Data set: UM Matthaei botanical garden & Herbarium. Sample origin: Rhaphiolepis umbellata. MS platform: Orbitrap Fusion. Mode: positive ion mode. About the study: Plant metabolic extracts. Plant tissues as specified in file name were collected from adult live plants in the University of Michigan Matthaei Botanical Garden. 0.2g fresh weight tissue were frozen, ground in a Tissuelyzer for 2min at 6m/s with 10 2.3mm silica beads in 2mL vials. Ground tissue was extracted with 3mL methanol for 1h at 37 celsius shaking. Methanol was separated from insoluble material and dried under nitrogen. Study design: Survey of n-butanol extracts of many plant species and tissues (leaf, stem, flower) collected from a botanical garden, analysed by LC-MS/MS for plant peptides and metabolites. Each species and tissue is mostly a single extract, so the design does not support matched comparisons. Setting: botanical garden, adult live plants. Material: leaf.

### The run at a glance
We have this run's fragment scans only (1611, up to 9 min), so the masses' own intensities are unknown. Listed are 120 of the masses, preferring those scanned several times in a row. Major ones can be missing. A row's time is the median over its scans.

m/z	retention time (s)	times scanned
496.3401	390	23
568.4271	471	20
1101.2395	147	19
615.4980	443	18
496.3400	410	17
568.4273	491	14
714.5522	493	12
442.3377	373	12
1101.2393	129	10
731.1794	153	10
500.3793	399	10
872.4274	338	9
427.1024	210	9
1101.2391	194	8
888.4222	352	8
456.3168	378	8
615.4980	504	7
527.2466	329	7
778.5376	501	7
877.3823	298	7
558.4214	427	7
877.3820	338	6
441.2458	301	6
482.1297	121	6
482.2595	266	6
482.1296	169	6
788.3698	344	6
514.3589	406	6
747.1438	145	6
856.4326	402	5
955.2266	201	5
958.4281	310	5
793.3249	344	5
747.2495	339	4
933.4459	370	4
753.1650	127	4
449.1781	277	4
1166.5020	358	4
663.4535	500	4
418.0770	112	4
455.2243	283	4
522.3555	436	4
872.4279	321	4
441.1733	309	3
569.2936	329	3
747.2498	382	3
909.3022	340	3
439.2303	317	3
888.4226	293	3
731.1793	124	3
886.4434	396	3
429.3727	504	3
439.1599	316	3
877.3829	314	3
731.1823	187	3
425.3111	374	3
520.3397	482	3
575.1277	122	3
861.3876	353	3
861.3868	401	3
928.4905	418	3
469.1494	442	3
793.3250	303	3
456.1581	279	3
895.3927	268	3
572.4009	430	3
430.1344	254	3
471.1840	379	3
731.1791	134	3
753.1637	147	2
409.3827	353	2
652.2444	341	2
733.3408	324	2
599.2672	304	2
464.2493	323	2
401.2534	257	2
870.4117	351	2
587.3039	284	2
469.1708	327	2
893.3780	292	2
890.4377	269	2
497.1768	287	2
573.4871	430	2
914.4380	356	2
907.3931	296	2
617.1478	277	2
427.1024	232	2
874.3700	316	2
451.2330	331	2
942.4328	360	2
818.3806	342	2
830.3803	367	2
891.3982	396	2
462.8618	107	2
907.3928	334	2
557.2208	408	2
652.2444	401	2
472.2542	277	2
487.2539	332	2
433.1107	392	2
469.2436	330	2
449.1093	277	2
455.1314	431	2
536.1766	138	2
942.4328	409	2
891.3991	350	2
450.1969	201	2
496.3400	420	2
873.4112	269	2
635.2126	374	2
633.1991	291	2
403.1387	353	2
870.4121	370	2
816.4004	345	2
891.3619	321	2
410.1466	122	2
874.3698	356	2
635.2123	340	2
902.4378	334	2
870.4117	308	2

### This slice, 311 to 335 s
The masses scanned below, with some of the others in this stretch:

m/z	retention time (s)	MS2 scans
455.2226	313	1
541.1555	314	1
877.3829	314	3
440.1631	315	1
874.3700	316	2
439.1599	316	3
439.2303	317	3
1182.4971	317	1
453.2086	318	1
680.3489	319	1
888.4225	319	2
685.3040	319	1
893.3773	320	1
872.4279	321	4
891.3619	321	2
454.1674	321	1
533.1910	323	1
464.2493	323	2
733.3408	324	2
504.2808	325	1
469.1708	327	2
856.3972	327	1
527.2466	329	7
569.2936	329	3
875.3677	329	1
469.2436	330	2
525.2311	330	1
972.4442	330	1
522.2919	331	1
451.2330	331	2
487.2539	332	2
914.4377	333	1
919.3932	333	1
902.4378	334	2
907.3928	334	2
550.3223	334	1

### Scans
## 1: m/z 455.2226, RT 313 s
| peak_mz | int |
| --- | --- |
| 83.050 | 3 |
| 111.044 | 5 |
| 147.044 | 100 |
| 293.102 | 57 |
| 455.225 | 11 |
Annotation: Tentative composition C21H36NaO9+. A better scan would help confirm this. (p = 0.63).
Peaks: 455.225 C21H36NaO9+ (precursor); 293.102 C13H18NaO6+; 147.044 C9H7O2+; 111.044 C6H7O2+

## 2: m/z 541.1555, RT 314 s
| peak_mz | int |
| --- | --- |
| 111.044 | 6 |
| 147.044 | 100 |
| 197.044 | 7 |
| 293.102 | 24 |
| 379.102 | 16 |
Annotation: Tentative composition C24H29O14+. (p = 0.87).
Peaks: 379.102 C18H19O9+; 293.102 C15H17O6+; 147.044 C9H7O2+; 111.044 C6H7O2+

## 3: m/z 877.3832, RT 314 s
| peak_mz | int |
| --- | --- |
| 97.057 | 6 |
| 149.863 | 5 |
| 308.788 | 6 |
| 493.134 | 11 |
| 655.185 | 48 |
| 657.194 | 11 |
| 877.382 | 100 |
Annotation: Likely formula C42H62O18 ([M+Na]+, ion C42H62NaO18+). This ion alone may not settle the call. (p = 0.84).
Peaks: 877.382 C42H62NaO18+ (precursor); 655.185 C27H36NaO17+

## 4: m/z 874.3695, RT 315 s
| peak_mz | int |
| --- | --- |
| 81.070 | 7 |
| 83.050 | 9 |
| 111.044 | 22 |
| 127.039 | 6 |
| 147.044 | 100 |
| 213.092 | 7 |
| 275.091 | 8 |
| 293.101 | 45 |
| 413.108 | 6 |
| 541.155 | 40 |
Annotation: Small ions: 111.044 C6H7O2+, 83.050 C5H7O+, 81.070 C6H9+. No formula scored well. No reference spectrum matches.

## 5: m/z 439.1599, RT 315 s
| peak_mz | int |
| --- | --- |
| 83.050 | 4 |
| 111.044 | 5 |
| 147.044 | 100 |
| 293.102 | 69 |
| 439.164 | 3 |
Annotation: Tentative composition C21H27O10+. (p = 0.73).
Peaks: 439.164 C21H27O10+ (precursor); 293.102 C15H17O6+; 147.044 C9H7O2+; 111.044 C6H7O2+

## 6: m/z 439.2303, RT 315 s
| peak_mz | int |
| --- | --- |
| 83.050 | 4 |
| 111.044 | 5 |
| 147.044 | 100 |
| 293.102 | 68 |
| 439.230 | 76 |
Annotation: Ranked ion formulas (unconfirmed): C21H36NaO8+ 0.36; C23H35O8+ 0.12. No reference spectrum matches.

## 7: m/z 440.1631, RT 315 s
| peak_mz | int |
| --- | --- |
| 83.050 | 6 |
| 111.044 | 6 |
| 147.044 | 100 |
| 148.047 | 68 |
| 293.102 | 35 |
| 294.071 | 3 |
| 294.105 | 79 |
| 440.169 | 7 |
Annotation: Tentative composition C21H27O10+. The selected precursor is its M+1 isotope peak.

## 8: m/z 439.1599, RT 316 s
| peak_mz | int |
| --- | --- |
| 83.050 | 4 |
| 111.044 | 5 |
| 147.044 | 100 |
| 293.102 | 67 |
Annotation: Tentative composition C21H27O10+. (p = 0.73).
Peaks: 293.102 C15H17O6+; 147.044 C9H7O2+; 111.044 C6H7O2+

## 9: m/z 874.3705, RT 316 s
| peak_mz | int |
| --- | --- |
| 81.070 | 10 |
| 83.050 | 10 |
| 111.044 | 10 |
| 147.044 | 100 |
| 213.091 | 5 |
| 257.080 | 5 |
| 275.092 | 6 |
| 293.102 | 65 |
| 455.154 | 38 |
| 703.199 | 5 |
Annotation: Small ions: 111.044 C6H7O2+, 83.050 C5H7O+, 81.070 C6H9+. No formula scored well. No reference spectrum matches.

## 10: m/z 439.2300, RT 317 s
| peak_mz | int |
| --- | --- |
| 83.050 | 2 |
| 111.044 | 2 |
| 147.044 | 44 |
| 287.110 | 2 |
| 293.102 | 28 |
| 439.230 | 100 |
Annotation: Small ions: 111.044 C6H7O2+. No formula scored well. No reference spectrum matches.

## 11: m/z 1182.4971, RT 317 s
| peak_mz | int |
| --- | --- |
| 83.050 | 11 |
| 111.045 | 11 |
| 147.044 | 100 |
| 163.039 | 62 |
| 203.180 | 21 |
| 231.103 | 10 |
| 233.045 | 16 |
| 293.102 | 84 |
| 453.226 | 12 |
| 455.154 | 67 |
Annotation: Small ions: 111.045 C6H7O2+, 83.050 C5H7O+. No formula scored well. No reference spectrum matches.

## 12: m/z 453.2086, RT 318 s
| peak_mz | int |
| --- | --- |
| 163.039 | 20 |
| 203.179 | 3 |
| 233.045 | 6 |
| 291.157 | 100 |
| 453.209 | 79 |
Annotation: Likely formula C21H34O9 ([M+Na]+, ion C21H34NaO9+). (p = 0.92).
Peaks: 453.209 C21H34NaO9+ (precursor); 291.157 C15H24NaO4+; 233.045 C12H9O5+; 163.039 C9H7O3+

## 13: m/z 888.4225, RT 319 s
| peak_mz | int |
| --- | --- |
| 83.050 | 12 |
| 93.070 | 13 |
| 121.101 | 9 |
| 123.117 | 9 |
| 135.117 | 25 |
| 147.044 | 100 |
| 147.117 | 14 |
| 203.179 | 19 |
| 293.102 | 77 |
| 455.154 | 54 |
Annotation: Likely formula C42H62O19 ([M+NH4]+, ion C42H66NO19+). (p = 0.84).
Peaks: 455.154 C21H27O11+; 293.102 C15H17O6+; 203.179 C15H23+; 147.117 C11H15+; 147.044 C9H7O2+; 135.117 C10H15+; 123.117 C9H15+; 121.101 C9H13+; 93.070 C7H9+; 83.050 C5H7O+

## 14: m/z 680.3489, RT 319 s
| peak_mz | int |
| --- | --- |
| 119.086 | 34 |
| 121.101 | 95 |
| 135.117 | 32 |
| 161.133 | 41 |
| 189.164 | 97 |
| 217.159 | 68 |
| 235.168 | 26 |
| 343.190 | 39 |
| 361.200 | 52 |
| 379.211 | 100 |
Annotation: Ranked ion formulas (unconfirmed): C31H54NO15+ 0.71. The first would be C31H50O15 as [M+NH4]+. Under C31H54NO15+: peaks explained: 379.211 C21H31O6+, 361.200 C21H29O5+, 343.190 C21H27O4+, 217.159 C15H21O+, 189.164 C14H21+, 161.133 C12H17+, 135.117 C10H15+, 121.101 C9H13+, 119.086 C9H11+. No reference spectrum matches.

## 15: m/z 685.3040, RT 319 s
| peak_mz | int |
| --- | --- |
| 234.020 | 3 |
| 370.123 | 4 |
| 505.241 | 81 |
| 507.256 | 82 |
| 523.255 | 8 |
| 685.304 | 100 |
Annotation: Precursor loses C6H10O5 to 523.255, C6H12O6 to 505.241. No formula scored well. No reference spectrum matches.

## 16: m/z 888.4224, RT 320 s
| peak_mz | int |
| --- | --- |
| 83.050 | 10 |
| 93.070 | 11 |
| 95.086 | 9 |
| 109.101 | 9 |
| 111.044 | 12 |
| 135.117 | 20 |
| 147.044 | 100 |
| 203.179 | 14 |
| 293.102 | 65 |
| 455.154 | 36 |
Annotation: Likely formula C42H62O19 ([M+NH4]+, ion C42H66NO19+). (p = 0.84).
Peaks: 455.154 C21H27O11+; 293.102 C15H17O6+; 203.179 C15H23+; 147.044 C9H7O2+; 135.117 C10H15+; 111.044 C6H7O2+; 109.101 C8H13+; 95.086 C7H11+; 93.070 C7H9+; 83.050 C5H7O+

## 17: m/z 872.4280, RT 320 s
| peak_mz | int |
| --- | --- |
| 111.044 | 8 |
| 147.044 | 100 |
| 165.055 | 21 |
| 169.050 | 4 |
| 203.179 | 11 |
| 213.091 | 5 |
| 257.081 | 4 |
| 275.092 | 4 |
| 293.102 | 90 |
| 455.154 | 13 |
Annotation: Likely formula C42H62O18 ([M+NH4]+, ion C42H66NO18+). (p = 0.89).
Peaks: 455.154 C21H27O11+; 293.102 C15H17O6+; 257.081 C15H13O4+; 213.091 C14H13O2+; 203.179 C15H23+; 169.050 C8H9O4+; 165.055 C9H9O3+; 147.044 C9H7O2+; 111.044 C6H7O2+

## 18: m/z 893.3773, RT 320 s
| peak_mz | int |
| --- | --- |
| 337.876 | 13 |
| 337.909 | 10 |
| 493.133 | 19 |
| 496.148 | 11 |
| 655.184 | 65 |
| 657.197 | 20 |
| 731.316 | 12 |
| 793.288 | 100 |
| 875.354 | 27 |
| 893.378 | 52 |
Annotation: Elutes with scan 13, and together they fit one molecule, C42H62O19, as [M+NH4]+ there and [M+Na]+ here. That would make the ion C42H62NaO19+.
Peaks: 893.378 C42H62NaO19+ (precursor); 793.288 C36H50NaO18+; 731.316 C34H51O17+; 655.184 C27H36NaO17+

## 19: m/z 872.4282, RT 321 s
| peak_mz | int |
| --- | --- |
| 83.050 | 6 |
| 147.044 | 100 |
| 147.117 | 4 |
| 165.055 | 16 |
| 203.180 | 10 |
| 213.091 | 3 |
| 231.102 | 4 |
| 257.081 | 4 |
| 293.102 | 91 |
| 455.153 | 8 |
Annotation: Likely formula C42H62O18 ([M+NH4]+, ion C42H66NO18+). (p = 0.89).
Peaks: 293.102 C15H17O6+; 257.081 C15H13O4+; 203.180 C15H23+; 165.055 C9H9O3+; 147.044 C9H7O2+; 83.050 C5H7O+

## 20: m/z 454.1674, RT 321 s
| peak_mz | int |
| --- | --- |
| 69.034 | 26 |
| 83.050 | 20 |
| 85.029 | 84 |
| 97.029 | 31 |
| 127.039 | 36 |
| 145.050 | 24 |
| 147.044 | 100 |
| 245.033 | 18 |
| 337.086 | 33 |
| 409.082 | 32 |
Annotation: Small ions: 97.029 C5H5O2+, 85.029 C4H5O2+, 83.050 C5H7O+, 69.034 C4H5O+. Ranked ion formulas (unconfirmed): C25H25FNO6+ 0.09. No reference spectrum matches.

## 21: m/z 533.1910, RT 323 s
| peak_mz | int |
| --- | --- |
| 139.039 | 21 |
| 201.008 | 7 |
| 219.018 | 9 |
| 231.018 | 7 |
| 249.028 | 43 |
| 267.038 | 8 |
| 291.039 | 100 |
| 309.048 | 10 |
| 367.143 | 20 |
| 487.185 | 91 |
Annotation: Precursor loses CH2O2 to 487.185. Ranked ion formulas (unconfirmed): C27H30N2NaO8+ 0.10. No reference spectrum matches.

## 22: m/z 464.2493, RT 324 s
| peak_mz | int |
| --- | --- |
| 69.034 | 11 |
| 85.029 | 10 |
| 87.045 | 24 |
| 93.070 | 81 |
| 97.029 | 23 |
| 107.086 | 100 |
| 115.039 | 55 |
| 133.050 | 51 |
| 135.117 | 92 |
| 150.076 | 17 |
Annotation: Level 3: C21H34O10 | [M+NH4]+ | CC1(C)C2CC=C(COC3OC(COC4OCC(O)(CO)C4O)C(O)C(O)C3O)C1C2 or isomer.
Peaks: 150.076 C5H12NO4+; 135.117 C10H15+; 133.050 C5H9O4+; 115.039 C5H7O3+; 107.086 C8H11+; 97.029 C5H5O2+; 93.070 C7H9+; 87.045 C4H7O2+; 85.029 C4H5O2+; 69.034 C4H5O+

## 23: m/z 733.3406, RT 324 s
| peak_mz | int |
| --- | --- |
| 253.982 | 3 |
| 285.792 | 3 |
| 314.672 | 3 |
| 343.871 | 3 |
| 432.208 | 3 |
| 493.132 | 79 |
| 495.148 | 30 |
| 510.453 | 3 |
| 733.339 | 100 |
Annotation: [M+Na]+ of C36H54O14; a weak lead is Strophanthin K, COC1CC(OC2CCC3(C=O)C4CCC5(C)C(C6=CC(=O)OC6)CCC5(O)C4CCC3(O)C2)OC(C)C1OC1OC(CO)C(O)C(O)C1O or something close to it. (p = 0.52).
Peaks: 733.339 C36H54NaO14+ (precursor); 495.148 C21H28NaO12+; 493.132 C21H26NaO12+

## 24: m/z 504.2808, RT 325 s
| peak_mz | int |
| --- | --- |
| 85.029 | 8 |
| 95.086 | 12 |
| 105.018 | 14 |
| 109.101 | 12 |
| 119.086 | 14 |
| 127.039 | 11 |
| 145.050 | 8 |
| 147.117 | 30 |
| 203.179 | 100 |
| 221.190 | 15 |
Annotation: Likely formula C24H38O10 ([M+NH4]+, ion C24H42NO10+). (p = 0.98).
Peaks: 221.190 C15H25O+; 203.179 C15H23+; 147.117 C11H15+; 145.050 C6H9O4+; 127.039 C6H7O3+; 119.086 C9H11+; 109.101 C8H13+; 105.018 C3H5O4+; 95.086 C7H11+; 85.029 C4H5O2+

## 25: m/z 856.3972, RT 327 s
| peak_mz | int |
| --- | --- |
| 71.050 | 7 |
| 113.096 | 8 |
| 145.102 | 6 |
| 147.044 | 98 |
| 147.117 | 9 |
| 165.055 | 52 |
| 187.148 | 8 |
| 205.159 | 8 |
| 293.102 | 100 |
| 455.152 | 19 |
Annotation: Likely formula C41H58O18 ([M+NH4]+, ion C41H62NO18+). (p = 0.95).
Peaks: 293.102 C15H17O6+; 205.159 C14H21O+; 187.148 C14H19+; 165.055 C9H9O3+; 147.117 C11H15+; 147.044 C9H7O2+; 145.102 C11H13+; 113.096 C7H13O+; 71.050 C4H7O+

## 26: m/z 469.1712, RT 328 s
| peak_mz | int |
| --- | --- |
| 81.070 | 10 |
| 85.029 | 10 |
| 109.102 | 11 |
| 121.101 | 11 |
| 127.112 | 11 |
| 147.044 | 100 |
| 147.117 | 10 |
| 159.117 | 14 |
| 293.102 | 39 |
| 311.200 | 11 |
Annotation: Tentative composition C22H29O11+. A better scan would help confirm this. (p = 0.80).
Peaks: 293.102 C15H17O6+; 159.117 C12H15+; 147.117 C11H15+; 147.044 C9H7O2+; 127.112 C8H15O+; 121.101 C9H13+; 109.102 C8H13+; 85.029 C4H5O2+; 81.070 C6H9+

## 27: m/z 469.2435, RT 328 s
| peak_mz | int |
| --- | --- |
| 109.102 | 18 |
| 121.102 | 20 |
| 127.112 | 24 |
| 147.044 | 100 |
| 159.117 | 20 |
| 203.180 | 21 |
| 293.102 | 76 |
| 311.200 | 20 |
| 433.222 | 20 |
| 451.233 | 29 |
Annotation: Tentative composition C24H37O9+. (p = 0.88).
Peaks: 451.233 C24H35O8+ (loss of H2O); 433.222 C24H33O7+ (loss of 2 H2O); 311.200 C21H27O2+; 293.102 C15H17O6+; 203.180 C15H23+; 159.117 C12H15+; 147.044 C9H7O2+; 127.112 C8H15O+; 121.102 C9H13+; 109.102 C8H13+

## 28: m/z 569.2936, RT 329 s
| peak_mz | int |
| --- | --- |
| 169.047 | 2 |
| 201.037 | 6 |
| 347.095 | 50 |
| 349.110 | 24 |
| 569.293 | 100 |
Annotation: Tentative composition C27H46NaO11+. (p = 0.53).
Peaks: 569.293 C27H46NaO11+ (precursor); 349.110 C12H22NaO10+; 347.095 C12H20NaO10+; 201.037 C6H10NaO6+

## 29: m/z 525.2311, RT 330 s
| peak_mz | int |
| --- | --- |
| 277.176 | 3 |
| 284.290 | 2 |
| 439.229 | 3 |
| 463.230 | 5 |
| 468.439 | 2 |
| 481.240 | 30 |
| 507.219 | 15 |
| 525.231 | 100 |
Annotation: Likely formula C24H38O11 ([M+Na]+, ion C24H38NaO11+). (p = 0.89).
Peaks: 525.231 C24H38NaO11+ (precursor); 507.219 C24H36NaO10+ (loss of H2O); 481.240 C23H38NaO9+ (loss of CO2); 463.230 C23H36NaO8+ (loss of CH2O3); 439.229 C21H36NaO8+ (loss of C3H2O3)

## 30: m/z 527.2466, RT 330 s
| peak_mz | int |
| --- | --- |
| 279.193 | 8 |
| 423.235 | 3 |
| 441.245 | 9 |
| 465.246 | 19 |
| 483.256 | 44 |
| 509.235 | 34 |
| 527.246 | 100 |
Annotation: Likely formula C24H40O11 ([M+Na]+, ion C24H40NaO11+). (p = 0.74).
Peaks: 527.246 C24H40NaO11+ (precursor); 509.235 C24H38NaO10+ (loss of H2O); 483.256 C23H40NaO9+ (loss of CO2); 465.246 C23H38NaO8+ (loss of CH2O3); 441.245 C21H38NaO8+ (loss of C3H2O3); 423.235 C21H36NaO7+; 279.193 C15H28NaO3+

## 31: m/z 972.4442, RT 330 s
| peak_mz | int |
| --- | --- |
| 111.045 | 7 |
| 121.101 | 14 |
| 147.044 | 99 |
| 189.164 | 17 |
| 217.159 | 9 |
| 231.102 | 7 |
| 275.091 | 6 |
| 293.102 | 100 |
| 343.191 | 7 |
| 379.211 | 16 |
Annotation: Small ions: 121.101 C9H13+, 111.045 C6H7O2+. No formula scored well. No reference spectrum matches.

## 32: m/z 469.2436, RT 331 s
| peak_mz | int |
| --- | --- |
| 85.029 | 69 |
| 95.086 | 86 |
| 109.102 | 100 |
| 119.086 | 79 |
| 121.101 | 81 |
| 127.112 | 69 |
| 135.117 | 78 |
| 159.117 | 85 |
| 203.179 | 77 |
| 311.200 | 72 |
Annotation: Tentative composition C24H37O9+. (p = 0.86).
Peaks: 311.200 C21H27O2+; 203.179 C15H23+; 159.117 C12H15+; 135.117 C10H15+; 127.112 C8H15O+; 121.101 C9H13+; 119.086 C9H11+; 109.102 C8H13+; 95.086 C7H11+; 85.029 C4H5O2+

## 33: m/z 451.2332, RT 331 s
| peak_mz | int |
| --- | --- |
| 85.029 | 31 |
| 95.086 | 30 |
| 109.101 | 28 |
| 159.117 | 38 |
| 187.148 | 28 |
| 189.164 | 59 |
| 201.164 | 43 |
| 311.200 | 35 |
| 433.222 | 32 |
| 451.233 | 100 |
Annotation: Tentative composition C24H35O8+. (p = 0.82).
Peaks: 451.233 C24H35O8+ (precursor); 433.222 C24H33O7+ (loss of H2O); 311.200 C21H27O2+; 201.164 C15H21+; 189.164 C14H21+; 187.148 C14H19+; 159.117 C12H15+; 109.101 C8H13+; 95.086 C7H11+; 85.029 C4H5O2+

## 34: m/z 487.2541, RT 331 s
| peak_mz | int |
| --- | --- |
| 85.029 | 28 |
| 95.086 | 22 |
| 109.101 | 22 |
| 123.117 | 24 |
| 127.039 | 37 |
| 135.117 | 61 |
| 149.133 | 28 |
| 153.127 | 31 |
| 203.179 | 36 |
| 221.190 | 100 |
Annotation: The ion is C24H39O10+. (p = 0.94).
Peaks: 221.190 C15H25O+; 203.179 C15H23+; 153.127 C10H17O+; 149.133 C11H17+; 135.117 C10H15+; 127.039 C6H7O3+; 123.117 C9H15+; 109.101 C8H13+; 95.086 C7H11+; 85.029 C4H5O2+

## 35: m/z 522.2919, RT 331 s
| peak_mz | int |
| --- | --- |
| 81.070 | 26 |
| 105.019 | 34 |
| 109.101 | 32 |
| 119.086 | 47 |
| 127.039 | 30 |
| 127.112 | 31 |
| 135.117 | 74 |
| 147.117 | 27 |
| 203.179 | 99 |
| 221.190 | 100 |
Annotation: Comes out with scan 30, and the two masses fit one molecule, C24H40O11, as [M+Na]+ there and [M+NH4]+ here. The ion is then C24H44NO11+.
Peaks: 221.190 C15H25O+; 203.179 C15H23+; 147.117 C11H15+; 135.117 C10H15+; 127.112 C8H15O+; 127.039 C6H7O3+; 119.086 C9H11+; 109.101 C8H13+; 105.019 C3H5O4+; 81.070 C6H9+

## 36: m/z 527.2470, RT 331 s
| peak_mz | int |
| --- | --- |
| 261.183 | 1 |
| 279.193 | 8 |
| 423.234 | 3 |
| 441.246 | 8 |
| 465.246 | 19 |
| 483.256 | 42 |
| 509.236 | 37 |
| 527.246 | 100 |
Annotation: Likely formula C24H40O11 ([M+Na]+, ion C24H40NaO11+). (p = 0.74).
Peaks: 527.246 C24H40NaO11+ (precursor); 509.236 C24H38NaO10+ (loss of H2O); 483.256 C23H40NaO9+ (loss of CO2); 465.246 C23H38NaO8+ (loss of CH2O3); 441.246 C21H38NaO8+ (loss of C3H2O3); 423.234 C21H36NaO7+; 279.193 C15H28NaO3+

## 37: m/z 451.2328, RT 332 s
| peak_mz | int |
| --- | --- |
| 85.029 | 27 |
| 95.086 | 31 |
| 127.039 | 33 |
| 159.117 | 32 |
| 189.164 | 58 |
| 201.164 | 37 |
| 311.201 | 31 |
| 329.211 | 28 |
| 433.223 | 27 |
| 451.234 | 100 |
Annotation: Tentative composition C24H35O8+. (p = 0.82).
Peaks: 451.234 C24H35O8+ (precursor); 433.223 C24H33O7+ (loss of H2O); 329.211 C21H29O3+; 311.201 C21H27O2+; 201.164 C15H21+; 189.164 C14H21+; 159.117 C12H15+; 127.039 C6H7O3+; 95.086 C7H11+; 85.029 C4H5O2+

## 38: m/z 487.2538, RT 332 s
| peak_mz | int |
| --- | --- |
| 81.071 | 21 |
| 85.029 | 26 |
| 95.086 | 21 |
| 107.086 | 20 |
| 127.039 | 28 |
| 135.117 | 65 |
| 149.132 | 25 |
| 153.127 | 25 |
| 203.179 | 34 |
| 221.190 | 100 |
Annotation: The ion is C24H39O10+. (p = 0.94).
Peaks: 221.190 C15H25O+; 203.179 C15H23+; 153.127 C10H17O+; 149.132 C11H17+; 135.117 C10H15+; 127.039 C6H7O3+; 107.086 C8H11+; 95.086 C7H11+; 85.029 C4H5O2+; 81.071 C6H9+

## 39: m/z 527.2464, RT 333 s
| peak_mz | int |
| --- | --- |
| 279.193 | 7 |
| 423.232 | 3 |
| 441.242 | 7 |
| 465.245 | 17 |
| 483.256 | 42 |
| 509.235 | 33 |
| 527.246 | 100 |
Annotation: Likely formula C24H40O11 ([M+Na]+, ion C24H40NaO11+). (p = 0.74).
Peaks: 527.246 C24H40NaO11+ (precursor); 509.235 C24H38NaO10+ (loss of H2O); 483.256 C23H40NaO9+ (loss of CO2); 465.245 C23H38NaO8+ (loss of CH2O3); 279.193 C15H28NaO3+

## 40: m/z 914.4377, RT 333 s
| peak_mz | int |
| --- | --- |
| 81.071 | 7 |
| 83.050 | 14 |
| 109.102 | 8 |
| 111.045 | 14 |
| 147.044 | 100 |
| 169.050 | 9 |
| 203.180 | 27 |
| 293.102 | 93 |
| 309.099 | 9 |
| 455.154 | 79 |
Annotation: Small ions: 111.045 C6H7O2+, 109.102 C8H13+, 83.050 C5H7O+, 81.071 C6H9+. No formula scored well. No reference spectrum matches.

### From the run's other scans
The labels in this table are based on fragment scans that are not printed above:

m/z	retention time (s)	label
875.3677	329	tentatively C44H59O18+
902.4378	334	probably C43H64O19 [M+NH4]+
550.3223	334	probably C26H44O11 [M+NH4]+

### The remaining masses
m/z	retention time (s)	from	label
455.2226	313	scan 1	tentatively C21H36NaO9+
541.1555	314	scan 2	tentatively C24H29O14+
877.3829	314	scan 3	probably C42H62O18 [M+Na]+
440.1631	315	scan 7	perhaps an isotope peak of C21H27O10+
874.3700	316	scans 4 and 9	unassigned
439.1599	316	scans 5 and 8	tentatively C21H27O10+
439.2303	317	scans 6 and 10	unassigned
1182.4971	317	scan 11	unassigned
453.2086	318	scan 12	probably C21H34O9 [M+Na]+
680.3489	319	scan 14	unassigned
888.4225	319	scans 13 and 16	probably C42H62O19 [M+NH4]+
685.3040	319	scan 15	unassigned
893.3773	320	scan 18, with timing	probably [M+Na]+ of the molecule that gives 888.4225 (C42H62O19)
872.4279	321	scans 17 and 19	probably C42H62O18 [M+NH4]+
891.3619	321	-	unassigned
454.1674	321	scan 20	unassigned
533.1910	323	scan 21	unassigned
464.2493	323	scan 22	tentatively CC1(C)C2CC=C(COC3OC(COC4OCC(O)(CO)C4O)C(O)C(O)C3O)C1C2 or an isomer, C21H34O10 [M+NH4]+
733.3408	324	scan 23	tentatively Strophanthin K or an isomer, C36H54O14 [M+Na]+
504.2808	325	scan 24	probably C24H38O10 [M+NH4]+
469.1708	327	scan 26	tentatively C22H29O11+
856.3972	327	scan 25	probably C41H58O18 [M+NH4]+
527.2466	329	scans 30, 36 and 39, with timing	probably [M+Na]+ of the molecule that gives 522.2919 (C24H40O11)
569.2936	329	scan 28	tentatively C27H46NaO11+
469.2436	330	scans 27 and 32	tentatively C24H37O9+
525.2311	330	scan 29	probably C24H38O11 [M+Na]+
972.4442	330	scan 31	unassigned
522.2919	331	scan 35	probably C24H40O11 [M+NH4]+
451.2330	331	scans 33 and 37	tentatively C24H35O8+
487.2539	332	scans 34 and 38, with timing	probably [M+H-H2O]+ of the molecule that gives 522.2919 (C24H40O11)
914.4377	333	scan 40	unassigned
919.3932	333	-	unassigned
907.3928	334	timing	probably [M+Na]+ of the molecule that gives 902.4378 (C43H64O19)

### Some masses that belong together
- At 319 s, 2 masses probably come from one molecule, C42H62O19: 888.4225 [M+NH4]+ and 893.3773 [M+Na]+.
- At 331 s, 3 masses probably come from one molecule, C24H40O11: 522.2919 [M+NH4]+, 527.2466 [M+Na]+ and 487.2539 [M+H-H2O]+.
- At 334 s, 2 masses probably come from one molecule, C43H64O19: 902.4378 [M+NH4]+ and 907.3928 [M+Na]+.